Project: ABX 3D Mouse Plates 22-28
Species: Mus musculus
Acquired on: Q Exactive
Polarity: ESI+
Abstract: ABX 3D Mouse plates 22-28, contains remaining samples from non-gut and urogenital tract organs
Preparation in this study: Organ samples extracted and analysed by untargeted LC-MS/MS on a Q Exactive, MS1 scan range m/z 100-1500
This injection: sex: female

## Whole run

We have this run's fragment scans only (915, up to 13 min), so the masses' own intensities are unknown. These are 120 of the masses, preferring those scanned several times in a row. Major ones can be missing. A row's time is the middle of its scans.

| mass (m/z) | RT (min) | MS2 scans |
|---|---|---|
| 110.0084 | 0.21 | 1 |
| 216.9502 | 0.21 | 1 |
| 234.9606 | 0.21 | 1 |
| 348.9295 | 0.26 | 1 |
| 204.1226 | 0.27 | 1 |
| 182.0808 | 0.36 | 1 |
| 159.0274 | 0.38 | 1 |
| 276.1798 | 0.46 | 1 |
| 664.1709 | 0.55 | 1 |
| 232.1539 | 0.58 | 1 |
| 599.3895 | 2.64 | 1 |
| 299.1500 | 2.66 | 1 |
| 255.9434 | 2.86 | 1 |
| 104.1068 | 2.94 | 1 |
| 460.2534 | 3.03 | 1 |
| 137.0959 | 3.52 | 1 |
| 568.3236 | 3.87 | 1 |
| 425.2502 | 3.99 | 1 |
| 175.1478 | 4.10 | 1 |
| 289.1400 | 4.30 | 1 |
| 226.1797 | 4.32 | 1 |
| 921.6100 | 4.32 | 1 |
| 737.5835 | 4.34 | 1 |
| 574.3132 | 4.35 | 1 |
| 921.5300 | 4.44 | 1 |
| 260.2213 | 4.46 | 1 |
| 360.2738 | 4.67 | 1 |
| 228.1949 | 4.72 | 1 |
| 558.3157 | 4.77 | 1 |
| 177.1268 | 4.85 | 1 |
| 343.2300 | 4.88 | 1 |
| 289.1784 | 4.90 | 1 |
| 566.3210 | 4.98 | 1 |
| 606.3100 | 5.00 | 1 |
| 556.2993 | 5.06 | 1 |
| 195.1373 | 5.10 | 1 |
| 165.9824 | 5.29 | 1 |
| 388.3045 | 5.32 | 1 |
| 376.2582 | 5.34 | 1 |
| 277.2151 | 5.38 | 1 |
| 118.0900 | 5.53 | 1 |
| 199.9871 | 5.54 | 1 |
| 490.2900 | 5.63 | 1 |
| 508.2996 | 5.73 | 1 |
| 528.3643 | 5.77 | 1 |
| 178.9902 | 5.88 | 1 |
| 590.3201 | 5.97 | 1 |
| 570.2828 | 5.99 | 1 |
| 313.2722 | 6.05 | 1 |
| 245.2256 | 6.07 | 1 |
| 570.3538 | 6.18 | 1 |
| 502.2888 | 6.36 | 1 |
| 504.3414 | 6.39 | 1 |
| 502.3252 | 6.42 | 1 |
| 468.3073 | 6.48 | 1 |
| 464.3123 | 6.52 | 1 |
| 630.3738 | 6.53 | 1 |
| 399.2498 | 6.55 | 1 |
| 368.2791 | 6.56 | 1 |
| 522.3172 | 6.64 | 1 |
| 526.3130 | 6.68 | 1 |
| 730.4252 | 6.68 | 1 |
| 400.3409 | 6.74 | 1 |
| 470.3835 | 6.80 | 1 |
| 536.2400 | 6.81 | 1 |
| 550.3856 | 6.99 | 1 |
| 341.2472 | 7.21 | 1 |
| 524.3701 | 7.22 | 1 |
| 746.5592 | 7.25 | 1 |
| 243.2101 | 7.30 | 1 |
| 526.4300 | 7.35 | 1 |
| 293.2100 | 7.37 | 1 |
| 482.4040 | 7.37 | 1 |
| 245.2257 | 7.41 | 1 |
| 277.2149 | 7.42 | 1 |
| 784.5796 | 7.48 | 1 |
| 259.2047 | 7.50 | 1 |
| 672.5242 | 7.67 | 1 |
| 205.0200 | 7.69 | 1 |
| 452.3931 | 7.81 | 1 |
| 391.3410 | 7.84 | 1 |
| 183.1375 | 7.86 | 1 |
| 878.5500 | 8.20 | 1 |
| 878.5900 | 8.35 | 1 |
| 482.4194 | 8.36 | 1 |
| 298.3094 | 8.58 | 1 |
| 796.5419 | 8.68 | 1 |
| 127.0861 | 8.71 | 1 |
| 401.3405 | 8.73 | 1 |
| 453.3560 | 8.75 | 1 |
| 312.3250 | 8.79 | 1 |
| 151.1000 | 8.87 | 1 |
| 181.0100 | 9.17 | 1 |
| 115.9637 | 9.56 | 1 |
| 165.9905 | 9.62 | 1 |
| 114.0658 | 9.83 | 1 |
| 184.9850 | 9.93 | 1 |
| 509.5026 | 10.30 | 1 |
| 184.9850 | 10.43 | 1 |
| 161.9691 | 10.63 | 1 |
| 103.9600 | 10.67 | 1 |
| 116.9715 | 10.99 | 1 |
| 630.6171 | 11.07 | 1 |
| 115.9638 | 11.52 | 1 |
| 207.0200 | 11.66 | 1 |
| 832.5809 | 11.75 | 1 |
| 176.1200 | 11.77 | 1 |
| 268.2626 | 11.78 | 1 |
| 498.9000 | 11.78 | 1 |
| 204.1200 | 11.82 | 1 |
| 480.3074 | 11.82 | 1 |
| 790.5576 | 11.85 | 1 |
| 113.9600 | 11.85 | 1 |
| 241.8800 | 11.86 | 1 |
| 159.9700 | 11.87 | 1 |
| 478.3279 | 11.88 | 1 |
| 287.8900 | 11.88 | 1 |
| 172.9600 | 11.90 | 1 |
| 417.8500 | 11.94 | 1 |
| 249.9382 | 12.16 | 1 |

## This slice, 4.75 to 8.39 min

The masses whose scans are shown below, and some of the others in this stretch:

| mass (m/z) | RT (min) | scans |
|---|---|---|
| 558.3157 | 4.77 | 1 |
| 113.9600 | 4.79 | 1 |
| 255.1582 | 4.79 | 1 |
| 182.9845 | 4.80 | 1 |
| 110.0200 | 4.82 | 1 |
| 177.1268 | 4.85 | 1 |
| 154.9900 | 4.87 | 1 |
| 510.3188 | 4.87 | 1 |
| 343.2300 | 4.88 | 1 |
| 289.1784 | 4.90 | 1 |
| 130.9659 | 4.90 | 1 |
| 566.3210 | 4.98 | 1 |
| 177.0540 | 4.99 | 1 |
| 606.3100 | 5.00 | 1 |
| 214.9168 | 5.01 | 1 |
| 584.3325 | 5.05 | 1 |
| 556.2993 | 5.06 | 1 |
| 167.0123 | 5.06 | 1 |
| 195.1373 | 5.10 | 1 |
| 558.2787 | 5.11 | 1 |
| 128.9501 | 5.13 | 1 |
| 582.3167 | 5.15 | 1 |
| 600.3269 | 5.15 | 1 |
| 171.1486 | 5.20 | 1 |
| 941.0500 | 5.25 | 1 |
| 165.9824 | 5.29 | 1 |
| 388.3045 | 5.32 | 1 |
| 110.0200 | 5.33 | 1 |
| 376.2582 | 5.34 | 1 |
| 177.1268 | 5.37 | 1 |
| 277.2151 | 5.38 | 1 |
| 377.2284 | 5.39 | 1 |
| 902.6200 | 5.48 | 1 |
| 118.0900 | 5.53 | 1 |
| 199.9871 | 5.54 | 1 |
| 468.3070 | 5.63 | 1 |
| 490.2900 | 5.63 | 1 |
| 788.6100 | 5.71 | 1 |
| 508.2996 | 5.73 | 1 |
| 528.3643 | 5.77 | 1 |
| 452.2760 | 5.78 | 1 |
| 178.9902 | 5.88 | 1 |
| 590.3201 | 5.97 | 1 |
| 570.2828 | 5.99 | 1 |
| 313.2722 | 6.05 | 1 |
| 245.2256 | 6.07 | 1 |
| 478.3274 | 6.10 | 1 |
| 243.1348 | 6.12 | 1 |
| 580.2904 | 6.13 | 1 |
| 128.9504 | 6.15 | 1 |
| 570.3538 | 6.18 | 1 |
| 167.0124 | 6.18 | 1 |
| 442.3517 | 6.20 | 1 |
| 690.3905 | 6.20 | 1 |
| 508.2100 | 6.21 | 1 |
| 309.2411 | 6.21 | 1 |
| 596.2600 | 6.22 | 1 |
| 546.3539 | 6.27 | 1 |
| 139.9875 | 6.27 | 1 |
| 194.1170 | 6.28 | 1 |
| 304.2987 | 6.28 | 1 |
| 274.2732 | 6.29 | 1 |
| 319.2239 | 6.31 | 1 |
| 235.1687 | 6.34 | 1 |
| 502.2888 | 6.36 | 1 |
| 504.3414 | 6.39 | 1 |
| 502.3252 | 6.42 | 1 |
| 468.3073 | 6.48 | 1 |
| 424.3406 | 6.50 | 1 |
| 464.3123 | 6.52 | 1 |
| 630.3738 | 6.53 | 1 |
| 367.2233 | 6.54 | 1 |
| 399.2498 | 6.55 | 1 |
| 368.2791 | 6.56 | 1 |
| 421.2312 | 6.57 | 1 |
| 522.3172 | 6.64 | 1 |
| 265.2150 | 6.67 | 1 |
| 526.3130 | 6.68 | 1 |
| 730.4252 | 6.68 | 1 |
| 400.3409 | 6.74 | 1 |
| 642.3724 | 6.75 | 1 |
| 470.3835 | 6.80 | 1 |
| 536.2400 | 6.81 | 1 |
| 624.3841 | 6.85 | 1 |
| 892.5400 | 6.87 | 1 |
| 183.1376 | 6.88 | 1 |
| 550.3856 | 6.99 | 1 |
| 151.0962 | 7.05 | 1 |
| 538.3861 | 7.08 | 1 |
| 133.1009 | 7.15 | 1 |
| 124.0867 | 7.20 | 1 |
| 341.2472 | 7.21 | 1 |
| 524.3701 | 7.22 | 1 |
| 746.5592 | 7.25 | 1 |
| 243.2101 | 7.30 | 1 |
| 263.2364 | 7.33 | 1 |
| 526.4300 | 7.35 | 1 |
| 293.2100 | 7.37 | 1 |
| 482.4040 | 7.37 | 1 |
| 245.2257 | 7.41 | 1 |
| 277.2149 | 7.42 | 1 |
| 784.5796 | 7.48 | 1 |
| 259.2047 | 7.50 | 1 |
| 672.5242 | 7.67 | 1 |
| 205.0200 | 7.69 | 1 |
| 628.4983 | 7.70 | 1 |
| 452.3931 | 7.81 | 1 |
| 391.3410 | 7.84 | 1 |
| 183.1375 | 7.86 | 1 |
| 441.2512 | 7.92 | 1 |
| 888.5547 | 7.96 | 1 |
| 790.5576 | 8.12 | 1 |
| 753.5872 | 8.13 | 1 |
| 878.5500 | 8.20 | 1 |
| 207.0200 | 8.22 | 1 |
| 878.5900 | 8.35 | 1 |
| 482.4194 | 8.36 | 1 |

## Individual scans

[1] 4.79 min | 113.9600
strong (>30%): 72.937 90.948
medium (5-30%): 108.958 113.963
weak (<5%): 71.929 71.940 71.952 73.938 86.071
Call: Likely inorganic or metal-containing ion.

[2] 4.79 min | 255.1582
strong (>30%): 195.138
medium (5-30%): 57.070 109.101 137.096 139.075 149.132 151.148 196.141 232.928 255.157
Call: C14H23O4+; most likely C14H22O4 as [M+H]+. No structure assigned.
Annotated peaks: 57.070 C4H9+ | 109.101 C8H13+ | 137.096 C9H13O+ | 139.075 C8H11O2+ | 149.132 C11H17+ | 151.148 C11H19+ | 195.138 C12H19O2+ (C2H4O2 lost) | 255.157 precursor

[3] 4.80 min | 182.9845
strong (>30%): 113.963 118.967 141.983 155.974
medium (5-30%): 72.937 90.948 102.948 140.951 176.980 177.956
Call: Likely inorganic or metal-containing ion.

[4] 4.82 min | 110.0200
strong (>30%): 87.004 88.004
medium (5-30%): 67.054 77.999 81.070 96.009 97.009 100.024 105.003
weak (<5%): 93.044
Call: Likely inorganic or metal-containing ion.

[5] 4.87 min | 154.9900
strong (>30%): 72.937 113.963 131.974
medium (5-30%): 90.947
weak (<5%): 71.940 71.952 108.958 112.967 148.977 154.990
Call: Likely inorganic or metal-containing ion.

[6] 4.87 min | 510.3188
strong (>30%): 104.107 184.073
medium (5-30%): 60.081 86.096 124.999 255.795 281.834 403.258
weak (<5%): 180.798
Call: A weak lead: LPC 16:1;O, C24H48NO8P, [M+H]+.
Annotated peaks: 60.081 C3H10N+ | 86.096 C5H12N+ | 104.107 C5H14NO+ | 124.999 C2H6O4P+ | 184.073 C5H15NO4P+

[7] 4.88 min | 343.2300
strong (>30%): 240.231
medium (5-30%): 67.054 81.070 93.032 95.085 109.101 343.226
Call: Small ions: 109.101 C8H13+, 95.085 C7H11+, 81.070 C6H9+, 67.054 C5H7+.

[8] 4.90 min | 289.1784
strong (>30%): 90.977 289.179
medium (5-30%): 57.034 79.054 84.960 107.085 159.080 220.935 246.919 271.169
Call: Ion formula C18H25O3+; adduct and structure open. This scan alone may not settle the call.

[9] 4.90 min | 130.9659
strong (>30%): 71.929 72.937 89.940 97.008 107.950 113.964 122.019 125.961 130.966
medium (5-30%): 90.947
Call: Reads as iron adduct ion (FeC2H5NO2+).

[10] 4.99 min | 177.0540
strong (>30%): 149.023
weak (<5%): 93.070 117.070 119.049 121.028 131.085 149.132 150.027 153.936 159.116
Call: [M+H-H2O]+ of C10H10O4; best candidate, uncertain: Monoethyl phthalate, CCOC(=O)c1ccccc1C(=O)O.
Annotated peaks: 93.070 C7H9+ (C3O3 lost) | 149.023 C8H5O3+ (C2H4 lost)
Possible structures for C10H10O4 [M+H-H2O]+ (probability): Monoethyl phthalate, CCOC(=O)c1ccccc1C(=O)O 0.62 | other 0.38

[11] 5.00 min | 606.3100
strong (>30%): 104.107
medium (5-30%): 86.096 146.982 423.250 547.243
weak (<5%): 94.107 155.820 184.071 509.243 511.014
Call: Small ions: 104.107 C5H14NO+, 86.096 C5H12N+. Possible markers: 104.107 (choline).

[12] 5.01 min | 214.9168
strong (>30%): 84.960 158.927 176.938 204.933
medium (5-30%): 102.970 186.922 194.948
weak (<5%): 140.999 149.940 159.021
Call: Likely inorganic or metal-containing ion.

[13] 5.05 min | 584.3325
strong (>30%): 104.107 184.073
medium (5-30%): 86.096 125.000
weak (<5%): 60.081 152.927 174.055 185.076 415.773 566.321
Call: A weak lead: LPC 22:6;O, C30H50NO8P, [M+H]+.
Annotated peaks: 86.096 C5H12N+ | 104.107 C5H14NO+ | 125.000 C2H6O4P+ | 184.073 C5H15NO4P+

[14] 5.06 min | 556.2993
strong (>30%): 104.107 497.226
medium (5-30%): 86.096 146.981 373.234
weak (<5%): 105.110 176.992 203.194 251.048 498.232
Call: C26H48NNaO8P+; most likely C26H48NO8P as [M+Na]+. No structure assigned. Class: Glycerophospholipids.
Annotated peaks: 86.096 C5H12N+ | 104.107 C5H14NO+ | 146.981 C2H5NaO4P+ | 497.226 C23H39NaO8P+ (C3H9N lost)
Possible structures for C26H48NO8P [M+Na]+ (probability): CCCCCc1oc(CCCCCCC(=O)OCC(O)COP(=O)([O-])OCC[N+](C)(C)C)c(C)c1C (in silico) 0.12 | CCCCCc1oc(CCCCCCC(=O)OC(CO)COP(=O)([O-])OCC[N+](C)(C)C)c(C)c1C (in silico) 0.05 | other 0.83

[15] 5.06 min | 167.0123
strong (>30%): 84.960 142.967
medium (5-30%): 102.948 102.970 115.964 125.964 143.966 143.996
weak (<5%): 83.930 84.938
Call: Likely inorganic or metal-containing ion.

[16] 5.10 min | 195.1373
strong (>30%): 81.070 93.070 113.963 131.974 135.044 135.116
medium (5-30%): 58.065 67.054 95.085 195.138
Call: Ion formula C12H19O2+; adduct and structure open.
Annotated peaks: 67.054 C5H7+ | 81.070 C6H9+ | 93.070 C7H9+ | 95.085 C7H11+ | 135.116 C10H15+ (C2H4O2 lost) | 195.138 precursor

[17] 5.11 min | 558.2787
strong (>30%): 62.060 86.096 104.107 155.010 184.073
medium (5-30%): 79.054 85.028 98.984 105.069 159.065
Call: Small ions: 105.069 C8H9+, 104.107 C5H14NO+, 86.096 C5H12N+, 85.028 C4H5O2+, 79.054 C6H7+, 62.060 C2H8NO+. Possible markers: 104.107 (choline). Tentative formulas, best first: C27H45NO9P+, score 0.15.

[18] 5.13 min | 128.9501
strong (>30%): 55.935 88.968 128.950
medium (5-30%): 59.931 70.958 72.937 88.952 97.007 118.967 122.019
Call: Likely inorganic or metal-containing ion.

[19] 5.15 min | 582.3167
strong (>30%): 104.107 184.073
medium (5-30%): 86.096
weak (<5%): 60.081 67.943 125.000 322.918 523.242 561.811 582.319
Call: Ion formula probably C30H49NO8P+. Class: Glycerophospholipids.
Annotated peaks: 86.096 C5H12N+ | 104.107 C5H14NO+ | 125.000 C2H6O4P+ | 184.073 C5H15NO4P+ | 582.319 precursor

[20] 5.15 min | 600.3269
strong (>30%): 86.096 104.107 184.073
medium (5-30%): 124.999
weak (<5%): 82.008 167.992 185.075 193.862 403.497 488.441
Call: C30H51NO9P+; most likely C30H50NO9P as [M+H]+. No structure assigned. Class: Glycerophospholipids.
Annotated peaks: 86.096 C5H12N+ | 104.107 C5H14NO+ | 124.999 C2H6O4P+ | 184.073 C5H15NO4P+

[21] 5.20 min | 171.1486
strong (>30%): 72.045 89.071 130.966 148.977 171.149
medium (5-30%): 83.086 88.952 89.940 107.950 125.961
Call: Ion formula probably C9H19N2O+.

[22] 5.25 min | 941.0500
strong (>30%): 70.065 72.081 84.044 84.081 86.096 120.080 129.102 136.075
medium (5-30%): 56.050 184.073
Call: Small ions: 136.075 C8H10NO+, 129.102 C6H13N2O+, 120.080 C8H10N+, 86.096 C5H12N+, 84.081 C5H10N+, 84.044 C4H6NO+, 72.081 C4H10N+, 70.065 C4H8N+, 56.050 C3H6N+. Possible markers: 136.075 (tyrosine immonium), 120.080 (phenylalanine immonium), 84.081 (lysine or pipecolate immonium).

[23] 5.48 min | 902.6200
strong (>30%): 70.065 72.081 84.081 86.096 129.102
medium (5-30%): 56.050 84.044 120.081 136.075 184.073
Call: Small ions: 136.075 C8H10NO+, 129.102 C6H13N2O+, 120.081 C8H10N+, 86.096 C5H12N+, 84.081 C5H10N+, 84.044 C4H6NO+, 72.081 C4H10N+, 70.065 C4H8N+, 56.050 C3H6N+. Possible markers: 84.081 (lysine or pipecolate immonium), 84.044 (glutamate or glutamine fragment), 70.065 (proline immonium).

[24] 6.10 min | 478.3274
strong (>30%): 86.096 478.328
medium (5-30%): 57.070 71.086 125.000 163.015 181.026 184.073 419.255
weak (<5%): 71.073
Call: Likely the lipid LPC 16:0 (C24H50NO7P, [M+H-H2O]+).
Annotated peaks: 57.070 C4H9+ | 71.086 C5H11+ | 86.096 C5H12N+ | 125.000 C2H6O4P+ | 163.015 C5H8O4P+ | 181.026 C5H10O5P+ | 184.073 C5H15NO4P+ | 419.255 C21H40O6P+ (C3H9N lost) | 478.328 precursor

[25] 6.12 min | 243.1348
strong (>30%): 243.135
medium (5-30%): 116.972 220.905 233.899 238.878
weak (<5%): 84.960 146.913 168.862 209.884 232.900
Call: Ion formula C14H20NaO2+; adduct and structure open. Another ion of the same compound would help confirm this.

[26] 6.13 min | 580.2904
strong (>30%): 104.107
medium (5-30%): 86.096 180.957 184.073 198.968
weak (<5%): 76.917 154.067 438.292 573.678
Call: Small ions: 104.107 C5H14NO+, 86.096 C5H12N+. Possible markers: 104.107 (choline).

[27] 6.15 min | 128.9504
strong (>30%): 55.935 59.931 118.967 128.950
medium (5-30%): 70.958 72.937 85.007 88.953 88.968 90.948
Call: Likely inorganic or metal-containing ion.

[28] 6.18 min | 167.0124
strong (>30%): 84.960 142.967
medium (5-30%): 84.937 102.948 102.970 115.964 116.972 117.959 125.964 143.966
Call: Likely inorganic or metal-containing ion.

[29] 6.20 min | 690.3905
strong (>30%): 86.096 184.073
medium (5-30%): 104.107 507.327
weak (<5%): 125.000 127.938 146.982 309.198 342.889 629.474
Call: Ion formula probably C32H62NNaO11P+. This scan alone may not settle the call.
Annotated peaks: 86.096 C5H12N+ | 104.107 C5H14NO+ | 146.982 C2H5NaO4P+ | 507.327 C27H48NaO7+

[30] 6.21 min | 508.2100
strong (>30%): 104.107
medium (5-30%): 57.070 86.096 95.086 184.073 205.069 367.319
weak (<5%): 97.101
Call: Tentative formulas, best first: C32H30NO5+, score 0.53. If right, neutral C32H29NO5, [M+H]+. If C32H30NO5+: assigned product ions: 104.107 C5H14NO+, 97.101 C7H13+, 95.086 C7H11+, 86.096 C5H12N+, 57.070 C4H9+.

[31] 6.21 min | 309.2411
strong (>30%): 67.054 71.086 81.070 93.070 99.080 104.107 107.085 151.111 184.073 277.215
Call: Precursor loses CH4O to 277.215. Small ions: 151.111 C10H15O+, 107.085 C8H11+, 104.107 C5H14NO+, 99.080 C6H11O+, 93.070 C7H9+, 81.070 C6H9+, 71.086 C5H11+, 67.054 C5H7+. Possible markers: 104.107 (choline).

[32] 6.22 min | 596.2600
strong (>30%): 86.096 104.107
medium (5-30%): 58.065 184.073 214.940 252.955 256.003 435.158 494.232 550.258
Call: Small ions: 104.107 C5H14NO+, 86.096 C5H12N+, 58.065 C3H8N+. Possible markers: 104.107 (choline).

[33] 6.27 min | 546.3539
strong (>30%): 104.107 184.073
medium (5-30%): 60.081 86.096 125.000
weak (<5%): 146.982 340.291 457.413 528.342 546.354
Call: A weak lead: LPC 20:3, C28H52NO7P, [M+H]+.
Annotated peaks: 60.081 C3H10N+ | 86.096 C5H12N+ | 104.107 C5H14NO+ | 125.000 C2H6O4P+ | 184.073 C5H15NO4P+ | 546.354 precursor

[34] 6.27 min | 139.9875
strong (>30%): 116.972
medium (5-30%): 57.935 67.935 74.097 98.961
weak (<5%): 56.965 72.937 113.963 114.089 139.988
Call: Likely inorganic or metal-containing ion.

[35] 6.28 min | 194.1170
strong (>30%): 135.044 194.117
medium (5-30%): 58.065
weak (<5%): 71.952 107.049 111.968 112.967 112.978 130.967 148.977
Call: Ion formula C11H16NO2+; adduct and structure open. This scan alone may not settle the call.
Annotated peaks: 58.065 C3H8N+ | 107.049 C7H7O+ (C4H9NO lost) | 135.044 C8H7O2+ (C3H9N lost) | 194.117 precursor
Possible structures for C11H16NO2 [M]+ (probability): (4-carboxyphenyl)methyl-trimethylazanium, C[N+](C)(C)Cc1ccc(C(=O)O)cc1 0.34 | other 0.66

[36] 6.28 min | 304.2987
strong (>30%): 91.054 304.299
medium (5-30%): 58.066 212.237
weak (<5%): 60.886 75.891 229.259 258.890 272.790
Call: [M]+ of C21H38N; probably Benzododecinium, CCCCCCCCCCCC[N+](C)(C)Cc1ccccc1 or a near isomer. Class: Benzene and substituted derivatives.
Annotated peaks: 58.066 C3H8N+ | 91.054 C7H7+ | 212.237 C14H30N+ (C7H8 lost) | 304.299 precursor

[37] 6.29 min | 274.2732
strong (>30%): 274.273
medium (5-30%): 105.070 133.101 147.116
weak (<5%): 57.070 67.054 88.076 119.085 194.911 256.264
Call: Ion formula C16H36NO2+; adduct and structure open.

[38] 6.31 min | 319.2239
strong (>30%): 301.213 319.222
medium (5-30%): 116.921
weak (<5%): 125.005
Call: C18H32NaO3+; most likely C18H32O3 as [M+Na]+. No structure assigned.
Annotated peaks: 301.213 C18H30NaO2+ (H2O lost) | 319.222 precursor

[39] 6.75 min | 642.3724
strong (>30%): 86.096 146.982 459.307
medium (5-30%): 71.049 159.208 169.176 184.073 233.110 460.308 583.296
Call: Ion formula probably C31H58NNaO9P+.
Annotated peaks: 71.049 C4H7O+ | 86.096 C5H12N+ | 146.982 C2H5NaO4P+

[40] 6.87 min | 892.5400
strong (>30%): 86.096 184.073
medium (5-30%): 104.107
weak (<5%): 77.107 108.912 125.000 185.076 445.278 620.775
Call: Small ions: 104.107 C5H14NO+, 86.096 C5H12N+.

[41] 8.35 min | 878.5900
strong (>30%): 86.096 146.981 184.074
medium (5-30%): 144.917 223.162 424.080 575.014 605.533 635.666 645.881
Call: Ion formula probably C47H86NNaO10P+. Another ion of the same compound would help confirm this.
Annotated peaks: 86.096 C5H12N+ | 146.981 C2H5NaO4P+ | 605.533 C35H73O7+

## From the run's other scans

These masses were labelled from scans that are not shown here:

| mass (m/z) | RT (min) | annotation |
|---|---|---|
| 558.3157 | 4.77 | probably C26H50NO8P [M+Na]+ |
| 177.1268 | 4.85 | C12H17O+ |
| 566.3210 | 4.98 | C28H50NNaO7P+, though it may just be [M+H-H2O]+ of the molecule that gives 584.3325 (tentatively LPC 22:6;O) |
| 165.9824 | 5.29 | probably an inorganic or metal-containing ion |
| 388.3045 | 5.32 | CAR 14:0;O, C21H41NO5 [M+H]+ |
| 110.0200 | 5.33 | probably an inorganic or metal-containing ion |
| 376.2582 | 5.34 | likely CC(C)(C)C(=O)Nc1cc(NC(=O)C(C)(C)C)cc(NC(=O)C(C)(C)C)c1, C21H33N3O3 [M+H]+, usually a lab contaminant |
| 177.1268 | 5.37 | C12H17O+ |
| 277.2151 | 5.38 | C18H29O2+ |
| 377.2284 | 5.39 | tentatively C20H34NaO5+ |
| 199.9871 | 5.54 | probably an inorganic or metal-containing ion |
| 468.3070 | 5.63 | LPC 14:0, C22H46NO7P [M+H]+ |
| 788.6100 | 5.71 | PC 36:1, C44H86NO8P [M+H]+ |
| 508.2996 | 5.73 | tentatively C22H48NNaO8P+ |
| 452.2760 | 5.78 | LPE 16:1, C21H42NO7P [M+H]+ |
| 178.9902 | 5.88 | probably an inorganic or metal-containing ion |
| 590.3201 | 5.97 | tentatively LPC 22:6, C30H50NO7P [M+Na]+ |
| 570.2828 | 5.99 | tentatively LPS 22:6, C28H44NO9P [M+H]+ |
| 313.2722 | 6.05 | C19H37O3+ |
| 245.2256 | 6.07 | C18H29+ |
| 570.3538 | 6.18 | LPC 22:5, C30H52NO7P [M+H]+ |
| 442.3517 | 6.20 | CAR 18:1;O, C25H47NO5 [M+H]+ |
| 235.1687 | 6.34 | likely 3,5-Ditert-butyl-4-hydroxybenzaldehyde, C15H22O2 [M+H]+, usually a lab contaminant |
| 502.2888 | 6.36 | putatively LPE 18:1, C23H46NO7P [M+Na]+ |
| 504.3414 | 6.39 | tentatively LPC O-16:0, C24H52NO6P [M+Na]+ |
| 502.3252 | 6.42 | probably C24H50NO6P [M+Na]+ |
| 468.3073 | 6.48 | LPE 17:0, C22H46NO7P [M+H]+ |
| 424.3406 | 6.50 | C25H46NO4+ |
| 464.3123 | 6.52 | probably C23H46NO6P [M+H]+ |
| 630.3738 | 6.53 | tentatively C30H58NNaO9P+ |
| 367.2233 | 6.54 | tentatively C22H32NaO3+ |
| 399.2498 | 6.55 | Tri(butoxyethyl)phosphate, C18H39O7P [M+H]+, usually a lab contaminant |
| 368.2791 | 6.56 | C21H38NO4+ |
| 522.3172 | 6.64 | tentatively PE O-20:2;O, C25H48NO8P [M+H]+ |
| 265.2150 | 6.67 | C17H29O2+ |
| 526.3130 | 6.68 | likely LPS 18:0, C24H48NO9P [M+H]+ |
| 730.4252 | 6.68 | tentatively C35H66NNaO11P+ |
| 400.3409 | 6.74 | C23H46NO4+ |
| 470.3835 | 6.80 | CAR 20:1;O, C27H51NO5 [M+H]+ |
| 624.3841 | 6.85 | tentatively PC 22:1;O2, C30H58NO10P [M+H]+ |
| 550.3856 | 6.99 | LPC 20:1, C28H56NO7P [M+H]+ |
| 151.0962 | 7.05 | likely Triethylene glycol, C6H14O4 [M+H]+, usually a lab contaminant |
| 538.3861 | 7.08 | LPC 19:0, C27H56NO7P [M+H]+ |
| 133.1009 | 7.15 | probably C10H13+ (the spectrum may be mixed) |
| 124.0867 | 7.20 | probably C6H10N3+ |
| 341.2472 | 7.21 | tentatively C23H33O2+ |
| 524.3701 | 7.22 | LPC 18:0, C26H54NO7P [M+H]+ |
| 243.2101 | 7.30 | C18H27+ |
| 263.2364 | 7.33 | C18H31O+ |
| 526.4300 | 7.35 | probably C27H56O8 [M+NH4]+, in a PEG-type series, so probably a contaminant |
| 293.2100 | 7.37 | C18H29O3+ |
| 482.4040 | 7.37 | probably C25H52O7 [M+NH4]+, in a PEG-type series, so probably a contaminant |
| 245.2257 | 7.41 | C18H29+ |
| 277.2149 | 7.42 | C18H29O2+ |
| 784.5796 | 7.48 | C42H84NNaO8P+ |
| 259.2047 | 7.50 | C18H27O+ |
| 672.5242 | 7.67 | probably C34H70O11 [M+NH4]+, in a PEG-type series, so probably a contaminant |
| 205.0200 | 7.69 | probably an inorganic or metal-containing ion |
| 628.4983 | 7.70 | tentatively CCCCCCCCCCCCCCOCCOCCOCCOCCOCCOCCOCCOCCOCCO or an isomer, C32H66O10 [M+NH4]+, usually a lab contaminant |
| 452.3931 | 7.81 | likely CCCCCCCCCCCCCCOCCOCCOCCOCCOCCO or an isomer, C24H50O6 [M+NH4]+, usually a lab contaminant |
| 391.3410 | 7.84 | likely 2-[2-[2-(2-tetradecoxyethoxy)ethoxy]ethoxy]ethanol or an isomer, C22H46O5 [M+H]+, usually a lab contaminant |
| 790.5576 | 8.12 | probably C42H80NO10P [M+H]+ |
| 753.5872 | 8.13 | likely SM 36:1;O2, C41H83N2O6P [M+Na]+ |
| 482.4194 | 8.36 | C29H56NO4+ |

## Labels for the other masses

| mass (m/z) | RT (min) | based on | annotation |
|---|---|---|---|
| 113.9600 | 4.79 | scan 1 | probably an inorganic or metal-containing ion |
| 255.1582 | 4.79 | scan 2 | probably C14H22O4 [M+H]+ |
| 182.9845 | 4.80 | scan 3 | probably an inorganic or metal-containing ion |
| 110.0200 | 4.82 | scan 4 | probably an inorganic or metal-containing ion |
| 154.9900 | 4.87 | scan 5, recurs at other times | probably an inorganic or metal-containing ion (perhaps background, or a peak's tail) |
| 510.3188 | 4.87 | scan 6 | tentatively LPC 16:1;O, C24H48NO8P [M+H]+ |
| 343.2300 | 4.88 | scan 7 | unassigned |
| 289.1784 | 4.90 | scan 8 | probably C18H25O3+ |
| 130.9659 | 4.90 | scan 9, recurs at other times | probably an iron adduct ion (perhaps background, or a peak's tail) |
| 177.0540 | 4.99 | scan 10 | tentatively Monoethyl phthalate, C10H10O4 [M+H-H2O]+, usually a lab contaminant |
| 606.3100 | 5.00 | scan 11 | unassigned |
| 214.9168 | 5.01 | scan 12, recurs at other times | probably an inorganic or metal-containing ion (perhaps background, or a peak's tail) |
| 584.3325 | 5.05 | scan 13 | tentatively LPC 22:6;O, C30H50NO8P [M+H]+ |
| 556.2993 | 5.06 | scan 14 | probably C26H48NO8P [M+Na]+ |
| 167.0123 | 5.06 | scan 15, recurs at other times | probably an inorganic or metal-containing ion (perhaps background, or a peak's tail) |
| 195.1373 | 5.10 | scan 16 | C12H19O2+ |
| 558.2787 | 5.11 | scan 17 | unassigned |
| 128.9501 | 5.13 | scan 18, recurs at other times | probably an inorganic or metal-containing ion (perhaps background, or a peak's tail) |
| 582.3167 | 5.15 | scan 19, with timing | probably [M+H-H2O]+ of the molecule that gives 600.3269 (C30H50NO9P) |
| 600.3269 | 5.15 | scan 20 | probably C30H50NO9P [M+H]+ |
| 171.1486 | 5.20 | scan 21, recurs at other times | tentatively C9H19N2O+ (perhaps background, or a peak's tail) |
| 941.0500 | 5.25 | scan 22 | unassigned |
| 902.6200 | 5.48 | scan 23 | unassigned |
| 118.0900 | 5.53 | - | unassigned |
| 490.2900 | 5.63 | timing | probably [M+Na]+ of the molecule that gives 468.3070 (LPC 14:0) |
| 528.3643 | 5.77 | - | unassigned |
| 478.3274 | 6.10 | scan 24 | likely LPC 16:0, C24H50NO7P [M+H-H2O]+ |
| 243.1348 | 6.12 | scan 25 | probably C14H20NaO2+ |
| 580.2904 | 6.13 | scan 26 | unassigned |
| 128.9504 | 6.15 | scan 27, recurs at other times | probably an inorganic or metal-containing ion (perhaps background, or a peak's tail) |
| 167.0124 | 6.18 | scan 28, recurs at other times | probably an inorganic or metal-containing ion (perhaps background, or a peak's tail) |
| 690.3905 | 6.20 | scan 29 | tentatively C32H62NNaO11P+ |
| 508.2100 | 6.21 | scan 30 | unassigned |
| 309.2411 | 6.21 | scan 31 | unassigned |
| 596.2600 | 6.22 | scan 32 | unassigned |
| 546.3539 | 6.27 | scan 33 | tentatively LPC 20:3, C28H52NO7P [M+H]+ |
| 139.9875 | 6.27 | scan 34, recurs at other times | probably an inorganic or metal-containing ion (perhaps background, or a peak's tail) |
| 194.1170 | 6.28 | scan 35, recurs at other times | probably C11H16NO2+ (perhaps background, or a peak's tail) |
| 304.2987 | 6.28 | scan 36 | likely Benzododecinium or an isomer, C21H38N [M]+, usually a lab contaminant |
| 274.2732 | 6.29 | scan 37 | probably C16H36NO2+ |
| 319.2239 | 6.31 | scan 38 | probably C18H32O3 [M+Na]+ |
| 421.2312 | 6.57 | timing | probably [M+Na]+ of the molecule that gives 399.2498 (Tri(butoxyethyl)phosphate), usually a lab contaminant |
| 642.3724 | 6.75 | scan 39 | tentatively C31H58NNaO9P+ |
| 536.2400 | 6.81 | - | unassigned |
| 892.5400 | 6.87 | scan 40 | unassigned |
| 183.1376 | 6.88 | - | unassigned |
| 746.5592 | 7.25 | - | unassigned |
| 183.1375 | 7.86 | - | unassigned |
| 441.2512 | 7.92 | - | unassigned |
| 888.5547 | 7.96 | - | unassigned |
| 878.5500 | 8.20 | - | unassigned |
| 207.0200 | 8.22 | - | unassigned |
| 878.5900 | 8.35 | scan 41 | tentatively C47H86NNaO10P+ |

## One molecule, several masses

- At 5.15 min, 2 masses probably come from one molecule, C30H50NO9P: 600.3269 [M+H]+ and 582.3167 [M+H-H2O]+.
- At 5.63 min, 2 masses probably come from one molecule, LPC 14:0 (C22H46NO7P): 468.3070 [M+H]+ and 490.2900 [M+Na]+.
- At 6.55 min, 2 masses probably come from one molecule, Tri(butoxyethyl)phosphate (C18H39O7P), usually a lab contaminant: 399.2498 [M+H]+ and 421.2312 [M+Na]+.